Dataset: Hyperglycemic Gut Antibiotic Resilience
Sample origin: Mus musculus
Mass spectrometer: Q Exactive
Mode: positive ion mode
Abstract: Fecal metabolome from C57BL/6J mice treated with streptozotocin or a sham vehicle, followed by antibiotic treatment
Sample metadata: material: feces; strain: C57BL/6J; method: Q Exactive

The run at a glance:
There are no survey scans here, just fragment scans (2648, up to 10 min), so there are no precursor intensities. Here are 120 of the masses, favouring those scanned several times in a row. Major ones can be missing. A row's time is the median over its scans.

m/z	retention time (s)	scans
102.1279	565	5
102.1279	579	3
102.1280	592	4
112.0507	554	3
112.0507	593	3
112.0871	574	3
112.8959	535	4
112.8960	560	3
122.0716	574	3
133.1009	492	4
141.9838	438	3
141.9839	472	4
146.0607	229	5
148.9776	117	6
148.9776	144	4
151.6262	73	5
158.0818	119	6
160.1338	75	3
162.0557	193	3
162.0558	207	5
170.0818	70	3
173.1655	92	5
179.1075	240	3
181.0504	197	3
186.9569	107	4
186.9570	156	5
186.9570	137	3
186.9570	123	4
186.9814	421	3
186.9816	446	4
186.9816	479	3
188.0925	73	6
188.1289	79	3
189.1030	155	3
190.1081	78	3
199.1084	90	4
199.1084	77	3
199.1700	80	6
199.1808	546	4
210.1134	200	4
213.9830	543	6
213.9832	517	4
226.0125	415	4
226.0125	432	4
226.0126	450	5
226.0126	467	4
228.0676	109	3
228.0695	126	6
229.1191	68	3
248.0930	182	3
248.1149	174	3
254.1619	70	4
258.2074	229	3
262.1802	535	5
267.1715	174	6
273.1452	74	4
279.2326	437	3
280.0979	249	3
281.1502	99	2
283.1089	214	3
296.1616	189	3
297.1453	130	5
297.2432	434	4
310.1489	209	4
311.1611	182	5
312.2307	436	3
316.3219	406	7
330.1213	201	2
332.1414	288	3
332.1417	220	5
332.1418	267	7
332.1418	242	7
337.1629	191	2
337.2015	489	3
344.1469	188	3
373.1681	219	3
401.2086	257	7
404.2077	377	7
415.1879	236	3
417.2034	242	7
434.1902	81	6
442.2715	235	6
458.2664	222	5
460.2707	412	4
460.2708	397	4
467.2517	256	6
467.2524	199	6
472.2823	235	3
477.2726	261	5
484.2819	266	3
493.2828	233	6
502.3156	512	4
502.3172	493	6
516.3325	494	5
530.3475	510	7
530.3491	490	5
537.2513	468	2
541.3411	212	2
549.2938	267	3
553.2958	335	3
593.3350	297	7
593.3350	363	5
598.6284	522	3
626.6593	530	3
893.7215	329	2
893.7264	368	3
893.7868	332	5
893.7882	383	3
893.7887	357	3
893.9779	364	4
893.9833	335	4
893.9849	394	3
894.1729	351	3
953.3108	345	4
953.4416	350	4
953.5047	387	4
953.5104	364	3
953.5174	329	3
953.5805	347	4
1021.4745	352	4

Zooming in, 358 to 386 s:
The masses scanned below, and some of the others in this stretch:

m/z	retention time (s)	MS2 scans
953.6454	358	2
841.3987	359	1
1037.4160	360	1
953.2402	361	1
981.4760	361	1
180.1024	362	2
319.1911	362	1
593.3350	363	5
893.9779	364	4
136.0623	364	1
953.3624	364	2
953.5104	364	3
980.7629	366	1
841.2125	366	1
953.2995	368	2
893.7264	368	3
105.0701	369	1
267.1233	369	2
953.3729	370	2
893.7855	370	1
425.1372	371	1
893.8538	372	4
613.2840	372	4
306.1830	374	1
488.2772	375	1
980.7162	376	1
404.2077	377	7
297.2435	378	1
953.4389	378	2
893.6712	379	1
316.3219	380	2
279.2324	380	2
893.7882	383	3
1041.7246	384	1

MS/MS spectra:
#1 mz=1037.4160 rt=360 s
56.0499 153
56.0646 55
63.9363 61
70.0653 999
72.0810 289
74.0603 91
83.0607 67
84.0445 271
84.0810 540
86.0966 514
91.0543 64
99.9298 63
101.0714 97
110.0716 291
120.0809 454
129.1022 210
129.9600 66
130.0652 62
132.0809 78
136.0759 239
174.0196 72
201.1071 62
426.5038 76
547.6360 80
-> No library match. No confident formula. By mass alone: 132.0809 C9H10N+, 130.0652 C9H8N+, 120.0809 C8H10N+, 101.0714 C4H9N2O+, 91.0543 C7H7+, 86.0966 C5H12N+, 84.0810 C5H10N+, 84.0445 C4H6NO+, 83.0607 C4H7N2+, 74.0603 C3H8NO+, 72.0810 C4H10N+, 70.0653 C4H8N+, 56.0499 C3H6N+. Often a marker: 120.0809 (phenylalanine immonium), 86.0966 (leucine or isoleucine immonium), 84.0810 (lysine or pipecolate immonium); isomers are possible.

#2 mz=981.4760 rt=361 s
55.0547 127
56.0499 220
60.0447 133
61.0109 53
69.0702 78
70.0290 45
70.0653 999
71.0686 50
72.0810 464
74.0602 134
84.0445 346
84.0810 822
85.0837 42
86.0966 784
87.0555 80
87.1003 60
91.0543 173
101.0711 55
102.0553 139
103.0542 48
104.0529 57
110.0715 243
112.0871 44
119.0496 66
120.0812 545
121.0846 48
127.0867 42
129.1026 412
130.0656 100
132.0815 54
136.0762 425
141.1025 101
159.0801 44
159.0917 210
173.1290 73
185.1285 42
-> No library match. No confident formula. By mass alone: 159.0917 C10H11N2+, 136.0762 C8H10NO+, 132.0815 C9H10N+, 130.0656 C9H8N+, 129.1026 C6H13N2O+, 120.0812 C8H10N+, 110.0715 C5H8N3+, 102.0553 C4H8NO2+, 101.0711 C4H9N2O+, 91.0543 C7H7+, 87.0555 C3H7N2O+, 86.0966 C5H12N+, 84.0810 C5H10N+, 84.0445 C4H6NO+, 74.0602 C3H8NO+, 72.0810 C4H10N+, 70.0653 C4H8N+, 69.0702 C5H9+, 60.0447 C2H6NO+, 56.0499 C3H6N+, 55.0547 C4H7+. Often a marker: 159.0917 (tryptophan immonium), 136.0762 (tyrosine immonium), 120.0812 (phenylalanine immonium); isomers are possible.

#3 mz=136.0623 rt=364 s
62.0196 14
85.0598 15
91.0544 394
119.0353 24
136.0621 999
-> Composition C5H6N5+; not identified further.

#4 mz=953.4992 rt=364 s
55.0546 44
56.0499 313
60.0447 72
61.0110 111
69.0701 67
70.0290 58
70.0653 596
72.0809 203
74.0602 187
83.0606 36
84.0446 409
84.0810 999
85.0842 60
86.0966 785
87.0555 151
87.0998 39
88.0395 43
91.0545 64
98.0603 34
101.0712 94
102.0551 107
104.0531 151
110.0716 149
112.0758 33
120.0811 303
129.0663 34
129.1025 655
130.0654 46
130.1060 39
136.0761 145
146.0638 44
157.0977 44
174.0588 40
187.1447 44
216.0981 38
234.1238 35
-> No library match. No confident formula. By mass alone: 136.0761 C8H10NO+, 120.0811 C8H10N+, 102.0551 C4H8NO2+, 101.0712 C4H9N2O+, 91.0545 C7H7+, 87.0555 C3H7N2O+, 86.0966 C5H12N+, 84.0810 C5H10N+, 84.0446 C4H6NO+, 74.0602 C3H8NO+, 72.0809 C4H10N+, 70.0653 C4H8N+, 70.0290 C3H4NO+, 69.0701 C5H9+, 60.0447 C2H6NO+, 56.0499 C3H6N+. Often a marker: 120.0811 (phenylalanine immonium), 86.0966 (leucine or isoleucine immonium), 84.0810 (lysine or pipecolate immonium); isomers are possible.

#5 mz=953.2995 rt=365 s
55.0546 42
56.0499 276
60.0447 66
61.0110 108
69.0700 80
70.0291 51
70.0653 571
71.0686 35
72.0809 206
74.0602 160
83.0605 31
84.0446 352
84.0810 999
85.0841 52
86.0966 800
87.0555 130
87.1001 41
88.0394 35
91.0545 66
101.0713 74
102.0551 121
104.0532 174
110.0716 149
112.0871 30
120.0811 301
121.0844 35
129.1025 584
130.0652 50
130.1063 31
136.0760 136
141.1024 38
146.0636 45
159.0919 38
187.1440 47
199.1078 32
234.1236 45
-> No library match. No confident formula. By mass alone: 136.0760 C8H10NO+, 130.0652 C9H8N+, 120.0811 C8H10N+, 102.0551 C4H8NO2+, 101.0713 C4H9N2O+, 91.0545 C7H7+, 87.0555 C3H7N2O+, 86.0966 C5H12N+, 84.0810 C5H10N+, 84.0446 C4H6NO+, 74.0602 C3H8NO+, 72.0809 C4H10N+, 70.0653 C4H8N+, 70.0291 C3H4NO+, 69.0700 C5H9+, 60.0447 C2H6NO+, 56.0499 C3H6N+. Often a marker: 120.0811 (phenylalanine immonium), 86.0966 (leucine or isoleucine immonium), 84.0810 (lysine or pipecolate immonium); isomers are possible.

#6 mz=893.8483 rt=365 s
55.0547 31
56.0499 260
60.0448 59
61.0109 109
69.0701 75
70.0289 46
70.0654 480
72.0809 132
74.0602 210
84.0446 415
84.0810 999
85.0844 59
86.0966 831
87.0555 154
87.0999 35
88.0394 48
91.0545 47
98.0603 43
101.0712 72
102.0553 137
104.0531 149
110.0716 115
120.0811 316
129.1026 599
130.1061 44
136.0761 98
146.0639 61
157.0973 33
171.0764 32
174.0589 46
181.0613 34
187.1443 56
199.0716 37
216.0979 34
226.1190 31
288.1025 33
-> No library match. No confident formula. By mass alone: 136.0761 C8H10NO+, 129.1026 C6H13N2O+, 120.0811 C8H10N+, 102.0553 C4H8NO2+, 101.0712 C4H9N2O+, 87.0555 C3H7N2O+, 86.0966 C5H12N+, 84.0810 C5H10N+, 84.0446 C4H6NO+, 74.0602 C3H8NO+, 72.0809 C4H10N+, 70.0654 C4H8N+, 69.0701 C5H9+, 60.0448 C2H6NO+, 56.0499 C3H6N+. Often a marker: 120.0811 (phenylalanine immonium), 86.0966 (leucine or isoleucine immonium), 84.0810 (lysine or pipecolate immonium); isomers are possible.

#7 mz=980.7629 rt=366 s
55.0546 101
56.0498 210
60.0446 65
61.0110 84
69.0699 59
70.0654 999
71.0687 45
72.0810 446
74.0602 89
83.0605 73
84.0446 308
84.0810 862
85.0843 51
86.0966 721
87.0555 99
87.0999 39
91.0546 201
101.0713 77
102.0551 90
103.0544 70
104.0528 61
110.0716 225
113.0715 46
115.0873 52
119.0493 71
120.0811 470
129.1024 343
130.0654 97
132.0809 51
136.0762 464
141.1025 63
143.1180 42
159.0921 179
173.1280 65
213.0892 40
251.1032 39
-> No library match. No confident formula. By mass alone: 159.0921 C10H11N2+, 136.0762 C8H10NO+, 132.0809 C9H10N+, 130.0654 C9H8N+, 120.0811 C8H10N+, 115.0873 C5H11N2O+, 103.0544 C8H7+, 102.0551 C4H8NO2+, 101.0713 C4H9N2O+, 91.0546 C7H7+, 87.0555 C3H7N2O+, 86.0966 C5H12N+, 84.0810 C5H10N+, 84.0446 C4H6NO+, 83.0605 C4H7N2+, 74.0602 C3H8NO+, 72.0810 C4H10N+, 70.0654 C4H8N+, 69.0699 C5H9+, 60.0446 C2H6NO+, 56.0498 C3H6N+, 55.0546 C4H7+. Often a marker: 159.0921 (tryptophan immonium), 136.0762 (tyrosine immonium), 120.0811 (phenylalanine immonium); isomers are possible.

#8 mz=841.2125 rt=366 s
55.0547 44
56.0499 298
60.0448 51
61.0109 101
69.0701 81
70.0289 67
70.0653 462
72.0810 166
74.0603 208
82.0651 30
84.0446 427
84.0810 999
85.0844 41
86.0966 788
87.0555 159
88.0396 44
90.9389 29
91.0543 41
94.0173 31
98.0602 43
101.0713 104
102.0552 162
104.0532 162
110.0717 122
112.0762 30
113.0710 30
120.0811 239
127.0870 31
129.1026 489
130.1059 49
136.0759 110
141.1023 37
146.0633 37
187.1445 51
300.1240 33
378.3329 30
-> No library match. No confident formula. By mass alone: 129.1026 C6H13N2O+, 120.0811 C8H10N+, 102.0552 C4H8NO2+, 101.0713 C4H9N2O+, 87.0555 C3H7N2O+, 86.0966 C5H12N+, 84.0810 C5H10N+, 84.0446 C4H6NO+, 74.0603 C3H8NO+, 72.0810 C4H10N+, 70.0653 C4H8N+, 70.0289 C3H4NO+, 69.0701 C5H9+, 60.0448 C2H6NO+, 56.0499 C3H6N+. Often a marker: 120.0811 (phenylalanine immonium), 86.0966 (leucine or isoleucine immonium), 84.0810 (lysine or pipecolate immonium); isomers are possible.

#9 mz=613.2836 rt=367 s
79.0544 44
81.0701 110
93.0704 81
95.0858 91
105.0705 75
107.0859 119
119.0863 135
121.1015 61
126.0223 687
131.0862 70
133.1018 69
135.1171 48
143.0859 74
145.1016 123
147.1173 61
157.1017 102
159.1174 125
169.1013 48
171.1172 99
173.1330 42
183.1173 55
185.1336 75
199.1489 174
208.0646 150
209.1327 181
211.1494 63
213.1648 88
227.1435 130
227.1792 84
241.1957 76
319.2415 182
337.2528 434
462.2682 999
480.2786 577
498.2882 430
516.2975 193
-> [M+NH4]+ of C26H45NO10S2; a weak lead is 3-Sulfocholyltaurine, CC(CCC(=O)NCCS(=O)(=O)O)C1CCC2C3C(O)CC4CC(OS(=O)(=O)O)CCC4(C)C3CC(O)C12C or something close to it.
Annotated peaks: 79.0544 C6H7+; 81.0701 C6H9+; 93.0704 C7H9+; 95.0858 C7H11+; 105.0705 C8H9+; 107.0859 C8H11+; 119.0863 C9H11+; 121.1015 C9H13+; 126.0223 C2H8NO3S+; 131.0862 C10H11+; 133.1018 C10H13+; 135.1171 C10H15+; 143.0859 C11H11+; 145.1016 C11H13+; 147.1173 C11H15+; 157.1017 C12H13+; 159.1174 C12H15+; 169.1013 C13H13+; 171.1172 C13H15+; 173.1330 C13H17+; 183.1173 C14H15+; 185.1336 C14H17+; 199.1489 C15H19+; 208.0646 C7H14NO4S+; 211.1494 C16H19+; 213.1648 C16H21+; 227.1435 C16H19O+; 227.1792 C17H23+; 241.1957 C18H25+; 462.2682 C22H40NO9+
Candidates for C26H45NO10S2 [M+NH4]+, with the chance of each: 0.26 3-Sulfocholyltaurine, CC(CCC(=O)NCCS(=O)(=O)O)C1CCC2C3C(O)CC4CC(OS(=O)(=O)O)CCC4(C)C3CC(O)C12C; 0.16 CC(CCC(=O)NCCS(=O)(=O)O)C1CCC2C3C(OS(=O)(=O)O)CC4CC(O)CCC4(C)C3CC(O)C12C; 0.58 something else

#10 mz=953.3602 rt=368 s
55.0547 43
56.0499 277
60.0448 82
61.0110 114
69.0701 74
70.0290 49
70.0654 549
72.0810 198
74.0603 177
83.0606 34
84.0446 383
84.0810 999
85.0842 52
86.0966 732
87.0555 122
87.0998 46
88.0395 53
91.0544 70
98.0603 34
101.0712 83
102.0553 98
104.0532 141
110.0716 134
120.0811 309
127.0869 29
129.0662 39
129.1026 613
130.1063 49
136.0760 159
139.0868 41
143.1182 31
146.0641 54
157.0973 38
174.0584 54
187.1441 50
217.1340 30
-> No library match. No confident formula. By mass alone: 136.0760 C8H10NO+, 129.1026 C6H13N2O+, 120.0811 C8H10N+, 102.0553 C4H8NO2+, 101.0712 C4H9N2O+, 91.0544 C7H7+, 88.0395 C3H6NO2+, 87.0555 C3H7N2O+, 86.0966 C5H12N+, 84.0810 C5H10N+, 84.0446 C4H6NO+, 74.0603 C3H8NO+, 72.0810 C4H10N+, 70.0654 C4H8N+, 69.0701 C5H9+, 60.0448 C2H6NO+, 56.0499 C3H6N+. Often a marker: 136.0760 (tyrosine immonium), 120.0811 (phenylalanine immonium), 86.0966 (leucine or isoleucine immonium); isomers are possible.

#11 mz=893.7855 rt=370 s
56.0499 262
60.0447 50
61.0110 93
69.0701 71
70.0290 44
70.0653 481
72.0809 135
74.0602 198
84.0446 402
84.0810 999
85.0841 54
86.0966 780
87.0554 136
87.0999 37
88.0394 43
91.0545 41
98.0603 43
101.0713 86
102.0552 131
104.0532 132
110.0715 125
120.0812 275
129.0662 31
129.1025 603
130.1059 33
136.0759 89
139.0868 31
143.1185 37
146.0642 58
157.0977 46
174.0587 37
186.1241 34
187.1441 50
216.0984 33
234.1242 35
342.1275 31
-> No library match. No confident formula. By mass alone: 120.0812 C8H10N+, 110.0715 C5H8N3+, 102.0552 C4H8NO2+, 101.0713 C4H9N2O+, 87.0554 C3H7N2O+, 86.0966 C5H12N+, 84.0810 C5H10N+, 84.0446 C4H6NO+, 74.0602 C3H8NO+, 72.0809 C4H10N+, 70.0653 C4H8N+, 69.0701 C5H9+, 60.0447 C2H6NO+, 56.0499 C3H6N+. Often a marker: 120.0812 (phenylalanine immonium), 86.0966 (leucine or isoleucine immonium), 84.0810 (lysine or pipecolate immonium); isomers are possible.

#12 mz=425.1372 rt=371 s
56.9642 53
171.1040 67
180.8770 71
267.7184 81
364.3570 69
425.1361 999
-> Composition C22H26KO6+; not identified further. This ion alone may not settle the call.

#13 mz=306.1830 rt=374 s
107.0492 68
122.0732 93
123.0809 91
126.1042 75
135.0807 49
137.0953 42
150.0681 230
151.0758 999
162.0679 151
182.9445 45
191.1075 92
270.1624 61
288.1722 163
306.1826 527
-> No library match. Ranked ion formulas (unconfirmed): C16H24N3O3+ 0.43; C14H29NO4P+ 0.09. Neutral losses: H2O to 288.1722. By mass alone: 123.0809 C8H11O+.

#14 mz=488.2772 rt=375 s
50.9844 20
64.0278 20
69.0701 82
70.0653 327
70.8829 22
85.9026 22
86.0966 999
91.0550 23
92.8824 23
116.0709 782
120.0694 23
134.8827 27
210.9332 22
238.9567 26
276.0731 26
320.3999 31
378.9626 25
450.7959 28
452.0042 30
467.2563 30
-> Likely formula C26H37N3O6 ([M+H]+, ion C26H38N3O6+).
Annotated peaks: 69.0701 C5H9+; 70.0653 C4H8N+; 86.0966 C5H12N+; 116.0709 C5H10NO2+
Candidates for C26H37N3O6 [M+H]+, with the chance of each: 0.09 CCC(C)C(NC(=O)C(=O)Cc1ccccc1)C(=O)NC(C(=O)N1CCCC1C(=O)O)C(C)CC (in silico); 0.03 CCC(C)C(NC(=O)C(CC(C)C)NC(=O)C(=O)Cc1ccccc1)C(=O)N1CCCC1C(=O)O (in silico); 0.88 something else

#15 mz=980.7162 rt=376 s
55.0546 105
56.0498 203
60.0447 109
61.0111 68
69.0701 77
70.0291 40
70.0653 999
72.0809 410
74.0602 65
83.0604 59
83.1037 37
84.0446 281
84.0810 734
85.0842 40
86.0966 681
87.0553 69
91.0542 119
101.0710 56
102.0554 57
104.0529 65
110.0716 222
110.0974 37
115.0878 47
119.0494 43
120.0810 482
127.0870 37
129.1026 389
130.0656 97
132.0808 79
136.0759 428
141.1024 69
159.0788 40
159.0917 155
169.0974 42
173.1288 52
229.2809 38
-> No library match. No confident formula. By mass alone: 159.0917 C10H11N2+, 132.0808 C9H10N+, 130.0656 C9H8N+, 129.1026 C6H13N2O+, 120.0810 C8H10N+, 102.0554 C4H8NO2+, 101.0710 C4H9N2O+, 91.0542 C7H7+, 87.0553 C3H7N2O+, 86.0966 C5H12N+, 84.0810 C5H10N+, 84.0446 C4H6NO+, 83.0604 C4H7N2+, 74.0602 C3H8NO+, 72.0809 C4H10N+, 70.0653 C4H8N+, 69.0701 C5H9+, 60.0447 C2H6NO+, 56.0498 C3H6N+, 55.0546 C4H7+. Often a marker: 159.0917 (tryptophan immonium), 120.0810 (phenylalanine immonium), 86.0966 (leucine or isoleucine immonium); isomers are possible.

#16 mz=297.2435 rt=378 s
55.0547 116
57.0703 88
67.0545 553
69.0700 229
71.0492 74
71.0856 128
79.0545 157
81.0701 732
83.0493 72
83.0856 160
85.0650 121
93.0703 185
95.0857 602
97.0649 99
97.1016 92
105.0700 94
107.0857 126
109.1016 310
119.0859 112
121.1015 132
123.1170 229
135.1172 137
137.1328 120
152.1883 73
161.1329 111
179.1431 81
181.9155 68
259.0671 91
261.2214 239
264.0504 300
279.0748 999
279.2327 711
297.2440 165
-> Composition C18H33O3+; not identified further.
Annotated peaks: 55.0547 C4H7+; 57.0703 C4H9+; 67.0545 C5H7+; 69.0700 C5H9+; 71.0492 C4H7O+; 71.0856 C5H11+; 79.0545 C6H7+; 81.0701 C6H9+; 83.0493 C5H7O+; 83.0856 C6H11+; 85.0650 C5H9O+; 93.0703 C7H9+; 95.0857 C7H11+; 97.0649 C6H9O+; 97.1016 C7H13+; 105.0700 C8H9+; 107.0857 C8H11+; 109.1016 C8H13+; 119.0859 C9H11+; 121.1015 C9H13+; 123.1170 C9H15+; 135.1172 C10H15+; 137.1328 C10H17+; 161.1329 C12H17+; 179.1431 C12H19O+; 261.2214 C18H29O+; 279.2327 C18H31O2+; 297.2440 precursor

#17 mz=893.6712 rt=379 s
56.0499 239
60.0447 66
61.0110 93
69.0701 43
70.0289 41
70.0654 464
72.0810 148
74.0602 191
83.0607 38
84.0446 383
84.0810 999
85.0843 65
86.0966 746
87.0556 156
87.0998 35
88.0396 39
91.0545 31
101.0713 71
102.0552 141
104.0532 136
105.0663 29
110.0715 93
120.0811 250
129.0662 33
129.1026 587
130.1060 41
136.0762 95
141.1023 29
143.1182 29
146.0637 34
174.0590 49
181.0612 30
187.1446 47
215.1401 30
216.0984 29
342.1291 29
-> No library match. No confident formula. By mass alone: 136.0762 C8H10NO+, 129.1026 C6H13N2O+, 120.0811 C8H10N+, 110.0715 C5H8N3+, 102.0552 C4H8NO2+, 101.0713 C4H9N2O+, 87.0556 C3H7N2O+, 86.0966 C5H12N+, 84.0810 C5H10N+, 84.0446 C4H6NO+, 74.0602 C3H8NO+, 72.0810 C4H10N+, 70.0654 C4H8N+, 60.0447 C2H6NO+, 56.0499 C3H6N+. Often a marker: 120.0811 (phenylalanine immonium), 86.0966 (leucine or isoleucine immonium), 84.0810 (lysine or pipecolate immonium); isomers are possible.

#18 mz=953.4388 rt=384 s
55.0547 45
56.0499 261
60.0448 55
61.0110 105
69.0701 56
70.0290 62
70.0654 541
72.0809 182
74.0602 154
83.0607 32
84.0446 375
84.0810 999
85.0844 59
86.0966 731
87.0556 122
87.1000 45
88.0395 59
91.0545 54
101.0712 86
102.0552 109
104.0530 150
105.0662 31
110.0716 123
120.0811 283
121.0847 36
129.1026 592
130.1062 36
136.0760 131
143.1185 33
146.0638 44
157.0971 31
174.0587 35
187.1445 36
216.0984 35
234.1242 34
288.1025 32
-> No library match. No confident formula. By mass alone: 136.0760 C8H10NO+, 129.1026 C6H13N2O+, 120.0811 C8H10N+, 102.0552 C4H8NO2+, 101.0712 C4H9N2O+, 91.0545 C7H7+, 88.0395 C3H6NO2+, 87.0556 C3H7N2O+, 86.0966 C5H12N+, 84.0810 C5H10N+, 84.0446 C4H6NO+, 74.0602 C3H8NO+, 72.0809 C4H10N+, 70.0654 C4H8N+, 70.0290 C3H4NO+, 69.0701 C5H9+, 60.0448 C2H6NO+, 56.0499 C3H6N+. Often a marker: 120.0811 (phenylalanine immonium), 86.0966 (leucine or isoleucine immonium), 84.0810 (lysine or pipecolate immonium); isomers are possible.

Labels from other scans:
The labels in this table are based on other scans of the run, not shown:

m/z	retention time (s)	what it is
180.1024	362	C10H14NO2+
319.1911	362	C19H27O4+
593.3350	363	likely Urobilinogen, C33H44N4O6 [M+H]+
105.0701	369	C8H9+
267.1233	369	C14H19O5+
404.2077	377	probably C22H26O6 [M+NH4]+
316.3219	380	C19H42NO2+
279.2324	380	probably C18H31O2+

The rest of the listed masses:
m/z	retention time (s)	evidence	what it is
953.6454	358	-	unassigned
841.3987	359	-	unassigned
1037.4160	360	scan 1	unassigned
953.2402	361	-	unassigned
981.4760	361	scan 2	unassigned
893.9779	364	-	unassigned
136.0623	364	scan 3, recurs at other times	probably C5H6N5+ (perhaps background, or a peak's tail)
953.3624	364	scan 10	unassigned
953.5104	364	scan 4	unassigned
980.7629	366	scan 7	unassigned
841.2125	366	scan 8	unassigned
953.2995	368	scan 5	unassigned
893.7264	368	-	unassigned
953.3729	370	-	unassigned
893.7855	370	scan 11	unassigned
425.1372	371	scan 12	probably C22H26KO6+
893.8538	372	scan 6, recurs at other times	unassigned (perhaps background, or a peak's tail)
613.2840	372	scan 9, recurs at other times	tentatively 3-Sulfocholyltaurine or an isomer, C26H45NO10S2 [M+NH4]+ (perhaps background, or a peak's tail)
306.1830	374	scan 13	unassigned
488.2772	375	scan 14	probably C26H37N3O6 [M+H]+
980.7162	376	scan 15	unassigned
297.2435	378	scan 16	C18H33O3+
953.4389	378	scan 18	unassigned
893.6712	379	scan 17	unassigned
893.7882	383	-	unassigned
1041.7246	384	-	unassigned